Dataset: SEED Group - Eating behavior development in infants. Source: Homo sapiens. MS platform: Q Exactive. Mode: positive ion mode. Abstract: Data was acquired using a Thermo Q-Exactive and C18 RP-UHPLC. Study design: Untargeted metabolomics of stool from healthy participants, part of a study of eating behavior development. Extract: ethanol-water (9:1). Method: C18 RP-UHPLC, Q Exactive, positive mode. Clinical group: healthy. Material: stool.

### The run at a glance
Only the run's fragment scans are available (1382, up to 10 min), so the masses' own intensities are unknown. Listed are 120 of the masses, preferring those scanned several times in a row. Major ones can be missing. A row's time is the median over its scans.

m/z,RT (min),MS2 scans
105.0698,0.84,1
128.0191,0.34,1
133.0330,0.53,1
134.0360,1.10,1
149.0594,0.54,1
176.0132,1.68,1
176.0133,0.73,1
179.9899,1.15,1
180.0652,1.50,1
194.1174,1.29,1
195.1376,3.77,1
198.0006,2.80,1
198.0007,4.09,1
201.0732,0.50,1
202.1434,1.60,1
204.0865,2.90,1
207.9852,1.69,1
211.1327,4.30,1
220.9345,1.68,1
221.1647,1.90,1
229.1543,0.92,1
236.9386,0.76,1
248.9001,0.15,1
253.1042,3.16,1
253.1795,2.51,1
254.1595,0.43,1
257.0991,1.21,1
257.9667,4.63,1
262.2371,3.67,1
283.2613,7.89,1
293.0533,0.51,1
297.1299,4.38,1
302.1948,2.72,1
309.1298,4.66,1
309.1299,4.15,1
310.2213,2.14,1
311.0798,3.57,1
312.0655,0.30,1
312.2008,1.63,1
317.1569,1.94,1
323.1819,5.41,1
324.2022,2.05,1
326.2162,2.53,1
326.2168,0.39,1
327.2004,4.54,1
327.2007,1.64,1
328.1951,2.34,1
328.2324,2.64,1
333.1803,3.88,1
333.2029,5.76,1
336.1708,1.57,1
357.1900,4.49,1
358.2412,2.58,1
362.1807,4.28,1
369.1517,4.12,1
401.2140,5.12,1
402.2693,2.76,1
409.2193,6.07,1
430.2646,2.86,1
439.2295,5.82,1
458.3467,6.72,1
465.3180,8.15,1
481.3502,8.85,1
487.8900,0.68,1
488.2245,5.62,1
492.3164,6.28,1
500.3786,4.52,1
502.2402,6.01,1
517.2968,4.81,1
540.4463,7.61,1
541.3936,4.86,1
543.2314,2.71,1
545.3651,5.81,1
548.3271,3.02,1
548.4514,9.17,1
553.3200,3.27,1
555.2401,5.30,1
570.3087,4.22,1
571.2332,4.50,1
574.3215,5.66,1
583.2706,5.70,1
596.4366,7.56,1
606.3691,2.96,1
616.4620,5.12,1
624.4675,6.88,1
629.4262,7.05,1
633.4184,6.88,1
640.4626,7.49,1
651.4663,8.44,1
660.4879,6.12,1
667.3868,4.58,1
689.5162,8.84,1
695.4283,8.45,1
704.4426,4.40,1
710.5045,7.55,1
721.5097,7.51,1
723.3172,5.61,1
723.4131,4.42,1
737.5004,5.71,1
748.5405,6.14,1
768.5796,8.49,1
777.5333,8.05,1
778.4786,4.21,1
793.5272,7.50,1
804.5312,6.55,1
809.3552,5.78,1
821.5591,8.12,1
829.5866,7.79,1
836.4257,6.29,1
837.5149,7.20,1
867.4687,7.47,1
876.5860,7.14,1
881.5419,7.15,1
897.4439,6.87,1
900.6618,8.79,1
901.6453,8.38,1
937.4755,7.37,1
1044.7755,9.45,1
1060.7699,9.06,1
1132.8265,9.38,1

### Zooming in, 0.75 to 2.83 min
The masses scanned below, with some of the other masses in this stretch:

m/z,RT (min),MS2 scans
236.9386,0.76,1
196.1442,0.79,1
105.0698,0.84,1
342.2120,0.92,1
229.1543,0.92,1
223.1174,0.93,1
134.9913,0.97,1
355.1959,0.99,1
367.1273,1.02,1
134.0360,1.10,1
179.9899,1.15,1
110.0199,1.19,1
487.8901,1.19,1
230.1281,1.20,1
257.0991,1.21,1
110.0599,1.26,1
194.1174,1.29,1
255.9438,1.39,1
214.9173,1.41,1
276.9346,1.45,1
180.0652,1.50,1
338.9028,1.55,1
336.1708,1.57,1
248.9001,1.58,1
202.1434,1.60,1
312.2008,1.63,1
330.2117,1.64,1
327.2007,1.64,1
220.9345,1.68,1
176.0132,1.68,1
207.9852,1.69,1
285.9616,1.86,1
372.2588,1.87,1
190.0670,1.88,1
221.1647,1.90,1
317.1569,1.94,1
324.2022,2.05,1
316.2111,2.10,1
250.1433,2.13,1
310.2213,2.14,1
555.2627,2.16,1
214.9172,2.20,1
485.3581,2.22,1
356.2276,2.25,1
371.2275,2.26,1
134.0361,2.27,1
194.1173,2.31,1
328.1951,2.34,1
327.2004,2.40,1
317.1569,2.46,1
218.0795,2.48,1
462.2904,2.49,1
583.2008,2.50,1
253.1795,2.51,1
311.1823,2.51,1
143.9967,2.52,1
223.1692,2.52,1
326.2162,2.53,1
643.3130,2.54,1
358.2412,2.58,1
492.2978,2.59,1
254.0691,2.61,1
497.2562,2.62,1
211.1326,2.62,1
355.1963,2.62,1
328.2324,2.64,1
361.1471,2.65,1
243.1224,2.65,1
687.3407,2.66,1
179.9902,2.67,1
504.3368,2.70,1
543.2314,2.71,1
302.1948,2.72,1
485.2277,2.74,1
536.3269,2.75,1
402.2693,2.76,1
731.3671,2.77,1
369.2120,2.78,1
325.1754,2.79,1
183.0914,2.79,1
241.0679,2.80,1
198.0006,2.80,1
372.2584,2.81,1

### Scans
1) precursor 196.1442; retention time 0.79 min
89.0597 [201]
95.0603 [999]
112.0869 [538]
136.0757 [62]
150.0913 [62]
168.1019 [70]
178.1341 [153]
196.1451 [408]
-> Ion C10H18N3O+, likely [M+H]+ of C10H17N3O; structure open.
Annotated peaks: 95.0603: C5H7N2+ | 112.0869: C5H10N3+ (C5H8O lost) | 136.0757: C8H10NO+ (C2H8N2 lost) | 150.0913: C9H12NO+ (CH6N2 lost) | 178.1341: C10H16N3+ (H2O lost) | 196.1451: C10H18N3O+ precursor

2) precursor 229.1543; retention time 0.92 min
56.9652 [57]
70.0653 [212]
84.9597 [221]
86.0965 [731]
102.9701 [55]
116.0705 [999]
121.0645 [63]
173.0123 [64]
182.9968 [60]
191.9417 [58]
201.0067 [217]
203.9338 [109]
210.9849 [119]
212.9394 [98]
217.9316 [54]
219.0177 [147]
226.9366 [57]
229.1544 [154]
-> Ion C11H21N2O3+, likely [M+H]+ of C11H20N2O3; structure open.
Annotated peaks: 70.0653: C4H8N+ | 86.0965: C5H12N+ | 116.0705: C5H10NO2+ | 121.0645: C8H9O+ | 229.1544: C11H21N2O3+ precursor
Chance of each structure for C11H20N2O3 [M+H]+: H-Ile-Pro-OH, CCC(C)C(N)C(=O)N1CCCC1C(=O)O 0.34 | Leucylproline, CC(C)CC(N)C(=O)N1CCCC1C(=O)O 0.12 | something else 0.54

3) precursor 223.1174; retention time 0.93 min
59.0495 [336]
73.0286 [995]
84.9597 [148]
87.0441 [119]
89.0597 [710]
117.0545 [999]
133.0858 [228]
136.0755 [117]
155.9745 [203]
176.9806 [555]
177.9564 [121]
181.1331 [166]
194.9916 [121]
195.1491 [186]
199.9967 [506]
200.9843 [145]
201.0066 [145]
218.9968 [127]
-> Ion C9H19O6+, likely [M+H]+ of C9H18O6; structure open.
Annotated peaks: 59.0495: C3H7O+ | 73.0286: C3H5O2+ | 87.0441: C4H7O2+ | 89.0597: C4H9O2+ | 117.0545: C5H9O3+
Chance of each structure for C9H18O6 [M+H]+: methyl 2-[2-[2-(2-hydroxyethoxy)ethoxy]ethoxy]acetate, COC(=O)COCCOCCOCCO 0.08 | 2-[2-(2-hydroxyethoxy)ethoxy]ethyl 2-methoxyacetate, COCC(=O)OCCOCCOCCO 0.06 | something else 0.86

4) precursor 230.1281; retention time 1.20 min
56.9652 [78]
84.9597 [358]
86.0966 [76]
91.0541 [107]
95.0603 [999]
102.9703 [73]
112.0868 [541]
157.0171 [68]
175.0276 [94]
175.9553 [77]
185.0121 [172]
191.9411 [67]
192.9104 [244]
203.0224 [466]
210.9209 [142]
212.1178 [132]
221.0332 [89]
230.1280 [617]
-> Tentatively N-[2-(1H-imidazol-5-yl)ethyl]-2-phenylacetamide, O=C(Cc1ccccc1)NCCc1cnc[nH]1 or a related isomer (C13H15N3O, [M+H]+).
Annotated peaks: 86.0966: C5H12N+ | 91.0541: C7H7+ | 95.0603: C5H7N2+ | 112.0868: C5H10N3+ | 212.1178: C13H14N3+ (H2O lost) | 230.1280: C13H16N3O+ precursor
Chance of each structure for C13H15N3O [M+H]+: N-[2-(1H-imidazol-5-yl)ethyl]-2-phenylacetamide, O=C(Cc1ccccc1)NCCc1cnc[nH]1 0.35 | something else 0.65

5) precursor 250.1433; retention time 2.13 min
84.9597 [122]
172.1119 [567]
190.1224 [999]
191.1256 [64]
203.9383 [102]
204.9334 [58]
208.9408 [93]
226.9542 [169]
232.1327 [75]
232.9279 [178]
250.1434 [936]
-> The ion is C14H20NO3+.
Annotated peaks: 172.1119: C12H14N+ (C2H6O3 lost) | 190.1224: C12H16NO+ (C2H4O2 lost) | 232.1327: C14H18NO2+ (H2O lost) | 250.1434: C14H20NO3+ precursor

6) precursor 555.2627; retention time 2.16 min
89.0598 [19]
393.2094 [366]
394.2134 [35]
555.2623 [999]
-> Ion C22H44NaO14+, likely [M+Na]+ of C22H44O14; structure open. This ion alone may not settle the call.
Annotated peaks: 89.0598: C4H9O2+ | 393.2094: C16H34NaO9+ | 555.2623: C22H44NaO14+ precursor

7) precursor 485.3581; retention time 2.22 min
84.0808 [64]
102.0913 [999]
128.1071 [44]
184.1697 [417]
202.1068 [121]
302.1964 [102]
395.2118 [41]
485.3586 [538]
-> Ion C26H49N2O6+, likely [M+H]+ of C26H48N2O6; structure open.
Annotated peaks: 84.0808: C5H10N+ | 102.0913: C5H12NO+ | 128.1071: C7H14NO+ | 184.1697: C11H22NO+ | 202.1068: C9H16NO4+ | 302.1964: C15H28NO5+ | 485.3586: C26H49N2O6+ precursor
Chance of each structure for C26H48N2O6 [M+H]+: CC1(C)CC(OC(=O)CCC(=O)OC2CC(C)(C)N(CCO)C(C)(C)C2)CC(C)(C)N1CCO 0.49 | CCON1C(C)(C)CC(OC(=O)CCC(=O)OC2CC(C)(C)N(OCC)C(C)(C)C2)CC1(C)C 0.05 | something else 0.46

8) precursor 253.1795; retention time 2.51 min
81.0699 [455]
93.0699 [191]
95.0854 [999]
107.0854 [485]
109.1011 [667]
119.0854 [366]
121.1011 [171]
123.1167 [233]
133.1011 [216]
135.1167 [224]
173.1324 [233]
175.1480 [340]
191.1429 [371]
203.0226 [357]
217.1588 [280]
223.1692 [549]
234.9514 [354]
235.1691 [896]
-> Ion C15H25O3+, likely [M+H]+ of C15H24O3; structure open.
Annotated peaks: 81.0699: C6H9+ | 93.0699: C7H9+ | 95.0854: C7H11+ | 107.0854: C8H11+ | 109.1011: C8H13+ | 119.0854: C9H11+ | 121.1011: C9H13+ | 123.1167: C9H15+ | 135.1167: C10H15+ | 173.1324: C13H17+ | 175.1480: C13H19+ (C2H6O3 lost) | 191.1429: C13H19O+ (C2H6O2 lost) | 217.1588: C15H21O+ (2 H2O lost) | 223.1692: C14H23O2+ (CH2O lost) | 235.1691: C15H23O2+ (H2O lost)

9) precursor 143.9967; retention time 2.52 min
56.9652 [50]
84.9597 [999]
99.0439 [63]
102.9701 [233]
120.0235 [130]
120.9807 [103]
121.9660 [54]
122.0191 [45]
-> Reads as inorganic or metal-containing ion.

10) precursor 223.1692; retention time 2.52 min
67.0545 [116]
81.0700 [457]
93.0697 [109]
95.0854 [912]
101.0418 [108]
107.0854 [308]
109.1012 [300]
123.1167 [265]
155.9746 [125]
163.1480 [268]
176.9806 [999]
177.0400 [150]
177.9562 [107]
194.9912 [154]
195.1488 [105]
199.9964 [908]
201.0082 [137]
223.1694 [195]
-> The ion is C14H23O2+.

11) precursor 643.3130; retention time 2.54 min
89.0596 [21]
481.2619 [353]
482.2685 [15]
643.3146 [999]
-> Ion formula probably C26H52NaO16+. A better scan would help confirm this.
Annotated peaks: 89.0596: C4H9O2+ | 481.2619: C20H42NaO11+ | 643.3146: C26H52NaO16+ precursor

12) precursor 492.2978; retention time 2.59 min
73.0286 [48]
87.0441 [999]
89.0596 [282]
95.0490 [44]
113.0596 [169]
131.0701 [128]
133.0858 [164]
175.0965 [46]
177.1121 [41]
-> Tentatively OCCOCCOCCOCCOCCOOCCOCCOCCOCCOCCO or a related isomer (C20H42O12, [M+NH4]+).
Annotated peaks: 73.0286: C3H5O2+ | 87.0441: C4H7O2+ | 89.0596: C4H9O2+ | 95.0490: C6H7O+ | 113.0596: C6H9O2+ | 131.0701: C6H11O3+ | 175.0965: C8H15O4+ | 177.1121: C8H17O4+
Chance of each structure for C20H42O12 [M+NH4]+: OCCOCCOCCOCCOCCOOCCOCCOCCOCCOCCO 0.20 | something else 0.80

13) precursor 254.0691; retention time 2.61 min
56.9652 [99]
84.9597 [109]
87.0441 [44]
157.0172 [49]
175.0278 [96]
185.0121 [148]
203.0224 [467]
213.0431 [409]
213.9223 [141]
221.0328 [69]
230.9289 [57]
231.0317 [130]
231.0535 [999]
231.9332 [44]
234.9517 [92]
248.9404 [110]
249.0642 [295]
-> Reads as metal adduct ion.

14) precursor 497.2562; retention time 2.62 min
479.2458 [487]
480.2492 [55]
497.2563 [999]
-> Elutes with scan 12, and the two masses fit one molecule, C20H42O12, as [M+NH4]+ there and [M+Na]+ here. Tentatively OCCOCCOCCOCCOCCOOCCOCCOCCOCCOCCO or a related isomer (C20H42O12, [M+Na]+). This ion alone may not settle the call.
Annotated peaks: 479.2458: C20H40NaO11+ (H2O lost) | 497.2563: C20H42NaO12+ precursor

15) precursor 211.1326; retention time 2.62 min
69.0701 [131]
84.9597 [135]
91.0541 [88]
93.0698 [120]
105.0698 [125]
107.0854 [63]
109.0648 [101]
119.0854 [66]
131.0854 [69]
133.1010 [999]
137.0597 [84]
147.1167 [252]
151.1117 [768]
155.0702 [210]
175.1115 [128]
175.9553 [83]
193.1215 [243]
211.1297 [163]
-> Neutral formula C12H18O3 ([M+H]+); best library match Jasmonic acid, SMILES CCC=CCC1C(=O)CCC1CC(=O)O.
Annotated peaks: 69.0701: C5H9+ | 91.0541: C7H7+ | 93.0698: C7H9+ | 105.0698: C8H9+ | 107.0854: C8H11+ | 109.0648: C7H9O+ | 119.0854: C9H11+ (C3H8O3 lost) | 131.0854: C10H11+ | 137.0597: C8H9O2+ (C4H10O lost) | 147.1167: C11H15+ (CH2O2 + H2O lost) | 151.1117: C10H15O+ (C2H4O2 lost) | 155.0702: C8H11O3+ (C4H8 lost) | 175.1115: C12H15O+ (2 H2O lost) | 193.1215: C12H17O2+ (H2O lost)

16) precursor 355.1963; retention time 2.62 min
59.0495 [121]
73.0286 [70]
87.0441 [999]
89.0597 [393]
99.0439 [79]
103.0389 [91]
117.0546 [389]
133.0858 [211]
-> Ion C15H31O9+, likely [M+H]+ of C15H30O9; structure open.
Annotated peaks: 59.0495: C3H7O+ | 73.0286: C3H5O2+ | 87.0441: C4H7O2+ | 89.0597: C4H9O2+ | 99.0439: C5H7O2+ | 103.0389: C4H7O3+ | 117.0546: C5H9O3+
Chance of each structure for C15H30O9 [M+H]+: O=C(O)CCOCCOCCOCCOCCOCCOCCO 0.23 | COC(=O)COCCOCCOCCOCCOCCOCCO 0.06 | something else 0.71

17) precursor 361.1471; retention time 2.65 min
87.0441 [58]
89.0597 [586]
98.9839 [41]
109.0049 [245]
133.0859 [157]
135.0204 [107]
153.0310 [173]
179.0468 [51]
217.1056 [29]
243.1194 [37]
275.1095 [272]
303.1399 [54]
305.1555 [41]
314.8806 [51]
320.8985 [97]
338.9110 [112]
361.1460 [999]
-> Fragments with one fitting formula: 89.0597 C4H9O2+, 87.0441 C4H7O2+. Commonly read as 89.0597 (polyethylene glycol unit), though other structures fit. Formula candidates: C14H26NaO9+ 0.14.

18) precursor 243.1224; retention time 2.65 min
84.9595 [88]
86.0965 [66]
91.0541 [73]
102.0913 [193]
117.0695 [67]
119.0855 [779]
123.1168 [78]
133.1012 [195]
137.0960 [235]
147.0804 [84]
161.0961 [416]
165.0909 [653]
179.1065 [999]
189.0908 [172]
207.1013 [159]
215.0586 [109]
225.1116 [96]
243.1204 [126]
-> Ion C12H19O5+, likely [M+H]+ of C12H18O5; structure open.
Annotated peaks: 91.0541: C7H7+ | 117.0695: C9H9+ | 119.0855: C9H11+ | 123.1168: C9H15+ | 137.0960: C9H13O+ | 147.0804: C10H11O+ | 161.0961: C11H13O+ | 165.0909: C10H13O2+ (C2H6O3 lost) | 179.1065: C11H15O2+ (CH2O2 + H2O lost) | 189.0908: C12H13O2+ (3 H2O lost) | 207.1013: C12H15O3+ (2 H2O lost) | 225.1116: C12H17O4+ (H2O lost) | 243.1204: C12H19O5+ precursor

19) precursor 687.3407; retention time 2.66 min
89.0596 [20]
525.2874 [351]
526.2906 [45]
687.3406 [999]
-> Ion C28H56NaO17+, likely [M+Na]+ of C28H56O17; structure open.
Annotated peaks: 89.0596: C4H9O2+ | 525.2874: C22H46NaO12+ | 687.3406: C28H56NaO17+ precursor
Chance of each structure for C28H56O17 [M+Na]+: OCCOCCOCCOCCOCCOCCOCCOCCOCCOCCOCCOC1OC(CO)C(O)C(O)C1O (in silico) 0.18 | something else 0.82

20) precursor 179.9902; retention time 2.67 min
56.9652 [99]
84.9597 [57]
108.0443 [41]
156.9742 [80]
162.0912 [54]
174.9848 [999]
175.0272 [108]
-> Reads as inorganic or metal-containing ion.

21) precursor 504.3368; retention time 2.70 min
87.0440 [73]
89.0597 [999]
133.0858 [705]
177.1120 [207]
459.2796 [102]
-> [M+NH4]+ of C22H46O11; best candidate, uncertain: CCOCCOCCOCCOCCOCCOCCOCCOCCOCCOCCO.
Annotated peaks: 87.0440: C4H7O2+ | 89.0597: C4H9O2+ | 177.1120: C8H17O4+ | 459.2796: C20H43O11+ (C2H7N lost)
Chance of each structure for C22H46O11 [M+NH4]+: CCOCCOCCOCCOCCOCCOCCOCCOCCOCCOCCO 0.64 | OCCOCCOCCOCCOCCCCOCCOCCOCCOCCOCCO 0.03 | something else 0.33

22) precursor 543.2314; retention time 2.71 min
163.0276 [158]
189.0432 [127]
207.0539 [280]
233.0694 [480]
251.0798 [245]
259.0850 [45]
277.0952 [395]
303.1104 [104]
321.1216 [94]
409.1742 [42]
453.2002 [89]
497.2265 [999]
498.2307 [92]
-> Ion formula probably C26H36N2NaO9+. This ion alone may not settle the call.
Annotated peaks: 189.0432: C11H6N2Na+ | 303.1104: C17H16N2NaO2+ | 321.1216: C17H18N2NaO3+ | 497.2265: C25H34N2NaO7+ (CH2O2 lost)

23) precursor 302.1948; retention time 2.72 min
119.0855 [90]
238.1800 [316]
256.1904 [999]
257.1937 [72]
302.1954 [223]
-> Ion C15H28NO5+, likely [M+H]+ of C15H27NO5; structure open.
Annotated peaks: 119.0855: C9H11+ | 238.1800: C14H24NO2+ (CH2O2 + H2O lost) | 256.1904: C14H26NO3+ (CH2O2 lost) | 302.1954: C15H28NO5+ precursor

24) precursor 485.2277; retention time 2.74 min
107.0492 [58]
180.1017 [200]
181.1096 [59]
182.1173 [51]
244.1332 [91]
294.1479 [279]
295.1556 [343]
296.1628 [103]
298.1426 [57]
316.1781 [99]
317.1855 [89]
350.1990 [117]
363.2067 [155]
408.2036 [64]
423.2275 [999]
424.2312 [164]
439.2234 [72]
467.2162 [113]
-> Neutral losses: H2O to 467.2162. Formula candidates: C26H33N2O7+ 0.87. Top candidate: [M+H]+ of C26H32N2O7. Under C26H33N2O7+: peaks explained: 467.2162 C26H31N2O6+, 439.2234 C25H31N2O5+, 423.2275 C25H31N2O4+, 363.2067 C23H27N2O2+, 317.1855 C18H25N2O3+, 298.1426 C18H20NO3+, 296.1628 C19H22NO2+, 294.1479 C19H20NO2+, 244.1332 C15H18NO2+, 182.1173 C10H16NO2+, 180.1017 C10H14NO2+, 107.0492 C7H7O+.

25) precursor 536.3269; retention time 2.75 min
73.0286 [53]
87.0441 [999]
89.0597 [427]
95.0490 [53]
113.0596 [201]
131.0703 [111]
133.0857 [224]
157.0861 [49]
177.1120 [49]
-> Ion C22H50NO13+, likely [M+NH4]+ of C22H46O13; structure open.
Annotated peaks: 73.0286: C3H5O2+ | 87.0441: C4H7O2+ | 89.0597: C4H9O2+ | 95.0490: C6H7O+ | 113.0596: C6H9O2+ | 131.0703: C6H11O3+ | 157.0861: C8H13O3+ | 177.1120: C8H17O4+

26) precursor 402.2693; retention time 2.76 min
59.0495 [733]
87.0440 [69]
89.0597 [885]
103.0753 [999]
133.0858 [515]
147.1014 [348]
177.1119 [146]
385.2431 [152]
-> [M+NH4]+ of C17H36O9; best candidate, uncertain: COCCOCCOCCOCCOCCOCCOCCOCCO.
Annotated peaks: 59.0495: C3H7O+ | 87.0440: C4H7O2+ | 89.0597: C4H9O2+ | 103.0753: C5H11O2+ | 147.1014: C7H15O3+ | 177.1119: C8H17O4+ | 385.2431: C17H37O9+ (NH3 lost)
Chance of each structure for C17H36O9 [M+NH4]+: COCCOCCOCCOCCOCCOCCOCCOCCO 0.70 | something else 0.30

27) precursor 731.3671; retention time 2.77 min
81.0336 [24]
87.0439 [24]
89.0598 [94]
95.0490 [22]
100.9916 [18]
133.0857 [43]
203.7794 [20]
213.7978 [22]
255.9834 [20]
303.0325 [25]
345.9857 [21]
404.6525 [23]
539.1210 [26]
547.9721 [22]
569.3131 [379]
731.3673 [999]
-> Ion C30H60NaO18+, likely [M+Na]+ of C30H60O18; structure open. A better scan would help confirm this.
Annotated peaks: 81.0336: C5H5O+ | 87.0439: C4H7O2+ | 89.0598: C4H9O2+ | 95.0490: C6H7O+ | 569.3131: C24H50NaO13+ | 731.3673: C30H60NaO18+ precursor
Chance of each structure for C30H60O18 [M+Na]+: OCCOCCOCCOCCOCCOCCOCCOCCOCCOCCOCCOCCOC1OC(CO)C(O)C(O)C1O (in silico) 0.10 | something else 0.90

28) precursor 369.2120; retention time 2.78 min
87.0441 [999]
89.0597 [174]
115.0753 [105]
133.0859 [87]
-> Ion C16H33O9+, likely [M+H]+ of C16H32O9; structure open.
Annotated peaks: 87.0441: C4H7O2+ | 89.0597: C4H9O2+ | 115.0753: C6H11O2+
Chance of each structure for C16H32O9 [M+H]+: CC(=O)OCCOCCOCCOCCOCCOCCOCCO (in silico) 0.13 | OCCOCCOCCOC=COCCOCCOCCOCCO (in silico) 0.03 | something else 0.84

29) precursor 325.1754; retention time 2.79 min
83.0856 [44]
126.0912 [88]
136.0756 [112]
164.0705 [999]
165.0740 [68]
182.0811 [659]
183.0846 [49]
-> The ion is C16H25N2O5+. A better scan would help confirm this.
Annotated peaks: 83.0856: C6H11+ | 126.0912: C7H12NO+ | 136.0756: C8H10NO+ | 164.0705: C9H10NO2+ | 182.0811: C9H12NO3+

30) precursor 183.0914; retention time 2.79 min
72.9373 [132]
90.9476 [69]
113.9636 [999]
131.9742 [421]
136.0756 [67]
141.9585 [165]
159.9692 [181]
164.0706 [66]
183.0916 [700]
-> Reads as inorganic or metal-containing ion.

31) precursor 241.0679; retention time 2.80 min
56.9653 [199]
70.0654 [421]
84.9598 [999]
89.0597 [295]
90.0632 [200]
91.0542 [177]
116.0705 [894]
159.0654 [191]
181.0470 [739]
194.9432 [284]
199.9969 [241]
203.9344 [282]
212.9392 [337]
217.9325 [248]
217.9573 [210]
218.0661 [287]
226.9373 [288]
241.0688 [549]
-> Neutral losses: C2H4O2 to 181.0470. Fragments with one fitting formula: 91.0542 C7H7+, 89.0597 C4H9O2+, 70.0654 C4H8N+. Commonly read as 91.0542 (benzyl or tropylium), 89.0597 (polyethylene glycol unit), 70.0654 (proline immonium), though other structures fit.

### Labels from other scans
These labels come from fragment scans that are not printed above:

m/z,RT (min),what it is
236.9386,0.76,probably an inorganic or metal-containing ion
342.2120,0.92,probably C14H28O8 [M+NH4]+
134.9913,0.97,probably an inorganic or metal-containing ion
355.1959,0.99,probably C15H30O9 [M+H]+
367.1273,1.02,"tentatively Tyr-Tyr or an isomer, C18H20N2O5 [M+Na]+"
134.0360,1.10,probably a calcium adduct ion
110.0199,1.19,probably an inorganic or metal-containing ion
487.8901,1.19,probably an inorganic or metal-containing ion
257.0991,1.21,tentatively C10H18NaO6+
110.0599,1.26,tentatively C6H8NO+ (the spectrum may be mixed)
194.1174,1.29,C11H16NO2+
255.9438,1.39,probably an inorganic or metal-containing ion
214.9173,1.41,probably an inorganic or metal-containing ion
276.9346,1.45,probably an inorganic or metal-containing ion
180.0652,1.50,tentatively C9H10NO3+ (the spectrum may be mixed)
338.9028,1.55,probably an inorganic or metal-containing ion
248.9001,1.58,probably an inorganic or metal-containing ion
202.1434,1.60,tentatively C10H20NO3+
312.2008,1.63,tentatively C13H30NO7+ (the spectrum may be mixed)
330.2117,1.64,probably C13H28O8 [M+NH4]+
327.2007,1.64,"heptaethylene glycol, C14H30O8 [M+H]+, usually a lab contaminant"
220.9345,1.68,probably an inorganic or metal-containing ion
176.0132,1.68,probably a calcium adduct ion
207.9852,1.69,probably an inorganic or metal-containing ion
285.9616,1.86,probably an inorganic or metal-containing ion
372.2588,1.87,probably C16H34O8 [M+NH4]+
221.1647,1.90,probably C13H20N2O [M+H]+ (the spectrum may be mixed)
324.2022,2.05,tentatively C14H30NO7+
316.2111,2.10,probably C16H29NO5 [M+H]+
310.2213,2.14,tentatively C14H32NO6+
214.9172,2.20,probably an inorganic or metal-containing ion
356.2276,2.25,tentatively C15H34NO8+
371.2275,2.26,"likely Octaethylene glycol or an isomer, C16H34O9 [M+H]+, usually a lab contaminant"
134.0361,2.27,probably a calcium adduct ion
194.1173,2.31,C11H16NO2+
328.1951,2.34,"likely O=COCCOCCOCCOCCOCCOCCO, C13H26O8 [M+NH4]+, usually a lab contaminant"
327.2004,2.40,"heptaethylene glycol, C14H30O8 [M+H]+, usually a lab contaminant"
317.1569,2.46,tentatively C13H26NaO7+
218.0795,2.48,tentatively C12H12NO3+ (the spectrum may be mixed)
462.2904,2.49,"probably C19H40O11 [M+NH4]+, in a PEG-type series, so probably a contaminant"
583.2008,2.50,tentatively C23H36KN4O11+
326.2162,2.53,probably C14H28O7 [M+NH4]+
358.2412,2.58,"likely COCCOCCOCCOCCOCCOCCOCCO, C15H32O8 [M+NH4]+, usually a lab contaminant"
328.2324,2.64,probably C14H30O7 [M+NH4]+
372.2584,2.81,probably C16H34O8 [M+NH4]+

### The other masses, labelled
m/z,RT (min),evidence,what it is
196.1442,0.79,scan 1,probably C10H17N3O [M+H]+
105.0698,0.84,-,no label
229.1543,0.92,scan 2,probably C11H20N2O3 [M+H]+
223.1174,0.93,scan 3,probably C9H18O6 [M+H]+
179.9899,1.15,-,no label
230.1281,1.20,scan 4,"tentatively N-[2-(1H-imidazol-5-yl)ethyl]-2-phenylacetamide or an isomer, C13H15N3O [M+H]+"
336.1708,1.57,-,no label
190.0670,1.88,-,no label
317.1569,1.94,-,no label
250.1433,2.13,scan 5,C14H20NO3+
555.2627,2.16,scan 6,"probably C22H44O14 [M+Na]+, in a PEG-type series, so probably a contaminant"
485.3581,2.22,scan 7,probably C26H48N2O6 [M+H]+
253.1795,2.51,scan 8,probably C15H24O3 [M+H]+
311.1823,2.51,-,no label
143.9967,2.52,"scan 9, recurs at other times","probably an inorganic or metal-containing ion (perhaps background, or a peak's tail)"
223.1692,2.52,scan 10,probably C14H23O2+
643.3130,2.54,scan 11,"tentatively C26H52NaO16+, in a PEG-type series, so probably a contaminant"
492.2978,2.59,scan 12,"tentatively OCCOCCOCCOCCOCCOOCCOCCOCCOCCOCCO or an isomer, C20H42O12 [M+NH4]+, usually a lab contaminant"
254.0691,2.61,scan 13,probably a metal adduct ion
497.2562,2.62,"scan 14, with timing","probably [M+Na]+ of the molecule that gives 492.2978 (tentatively OCCOCCOCCOCCOCCOOCCOCCOCCOCCOCCO or an isomer), usually a lab contaminant"
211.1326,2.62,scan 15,"putatively Jasmonic acid, C12H18O3 [M+H]+"
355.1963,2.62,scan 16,probably C15H30O9 [M+H]+
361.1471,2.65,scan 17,no label
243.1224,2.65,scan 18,probably C12H18O5 [M+H]+
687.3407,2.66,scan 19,"probably C28H56O17 [M+Na]+, in a PEG-type series, so probably a contaminant"
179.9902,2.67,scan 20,probably an inorganic or metal-containing ion
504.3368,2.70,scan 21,"tentatively CCOCCOCCOCCOCCOCCOCCOCCOCCOCCOCCO, C22H46O11 [M+NH4]+, usually a lab contaminant"
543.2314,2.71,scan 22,tentatively C26H36N2NaO9+
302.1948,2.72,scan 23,probably C15H27NO5 [M+H]+
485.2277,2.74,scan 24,no label
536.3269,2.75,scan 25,"probably C22H46O13 [M+NH4]+, in a PEG-type series, so probably a contaminant"
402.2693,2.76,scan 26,"tentatively COCCOCCOCCOCCOCCOCCOCCOCCO, C17H36O9 [M+NH4]+, usually a lab contaminant"
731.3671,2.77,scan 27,"probably C30H60O18 [M+Na]+, in a PEG-type series, so probably a contaminant"
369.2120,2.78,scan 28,probably C16H32O9 [M+H]+
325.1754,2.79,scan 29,probably C16H25N2O5+
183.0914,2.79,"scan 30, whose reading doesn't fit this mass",no label
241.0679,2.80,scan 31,no label
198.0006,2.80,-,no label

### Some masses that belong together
- At 2.59 min, 2 masses probably come from one molecule, tentatively OCCOCCOCCOCCOCCOOCCOCCOCCOCCOCCO or an isomer (C20H42O12), usually a lab contaminant: 492.2978 [M+NH4]+ and 497.2562 [M+Na]+.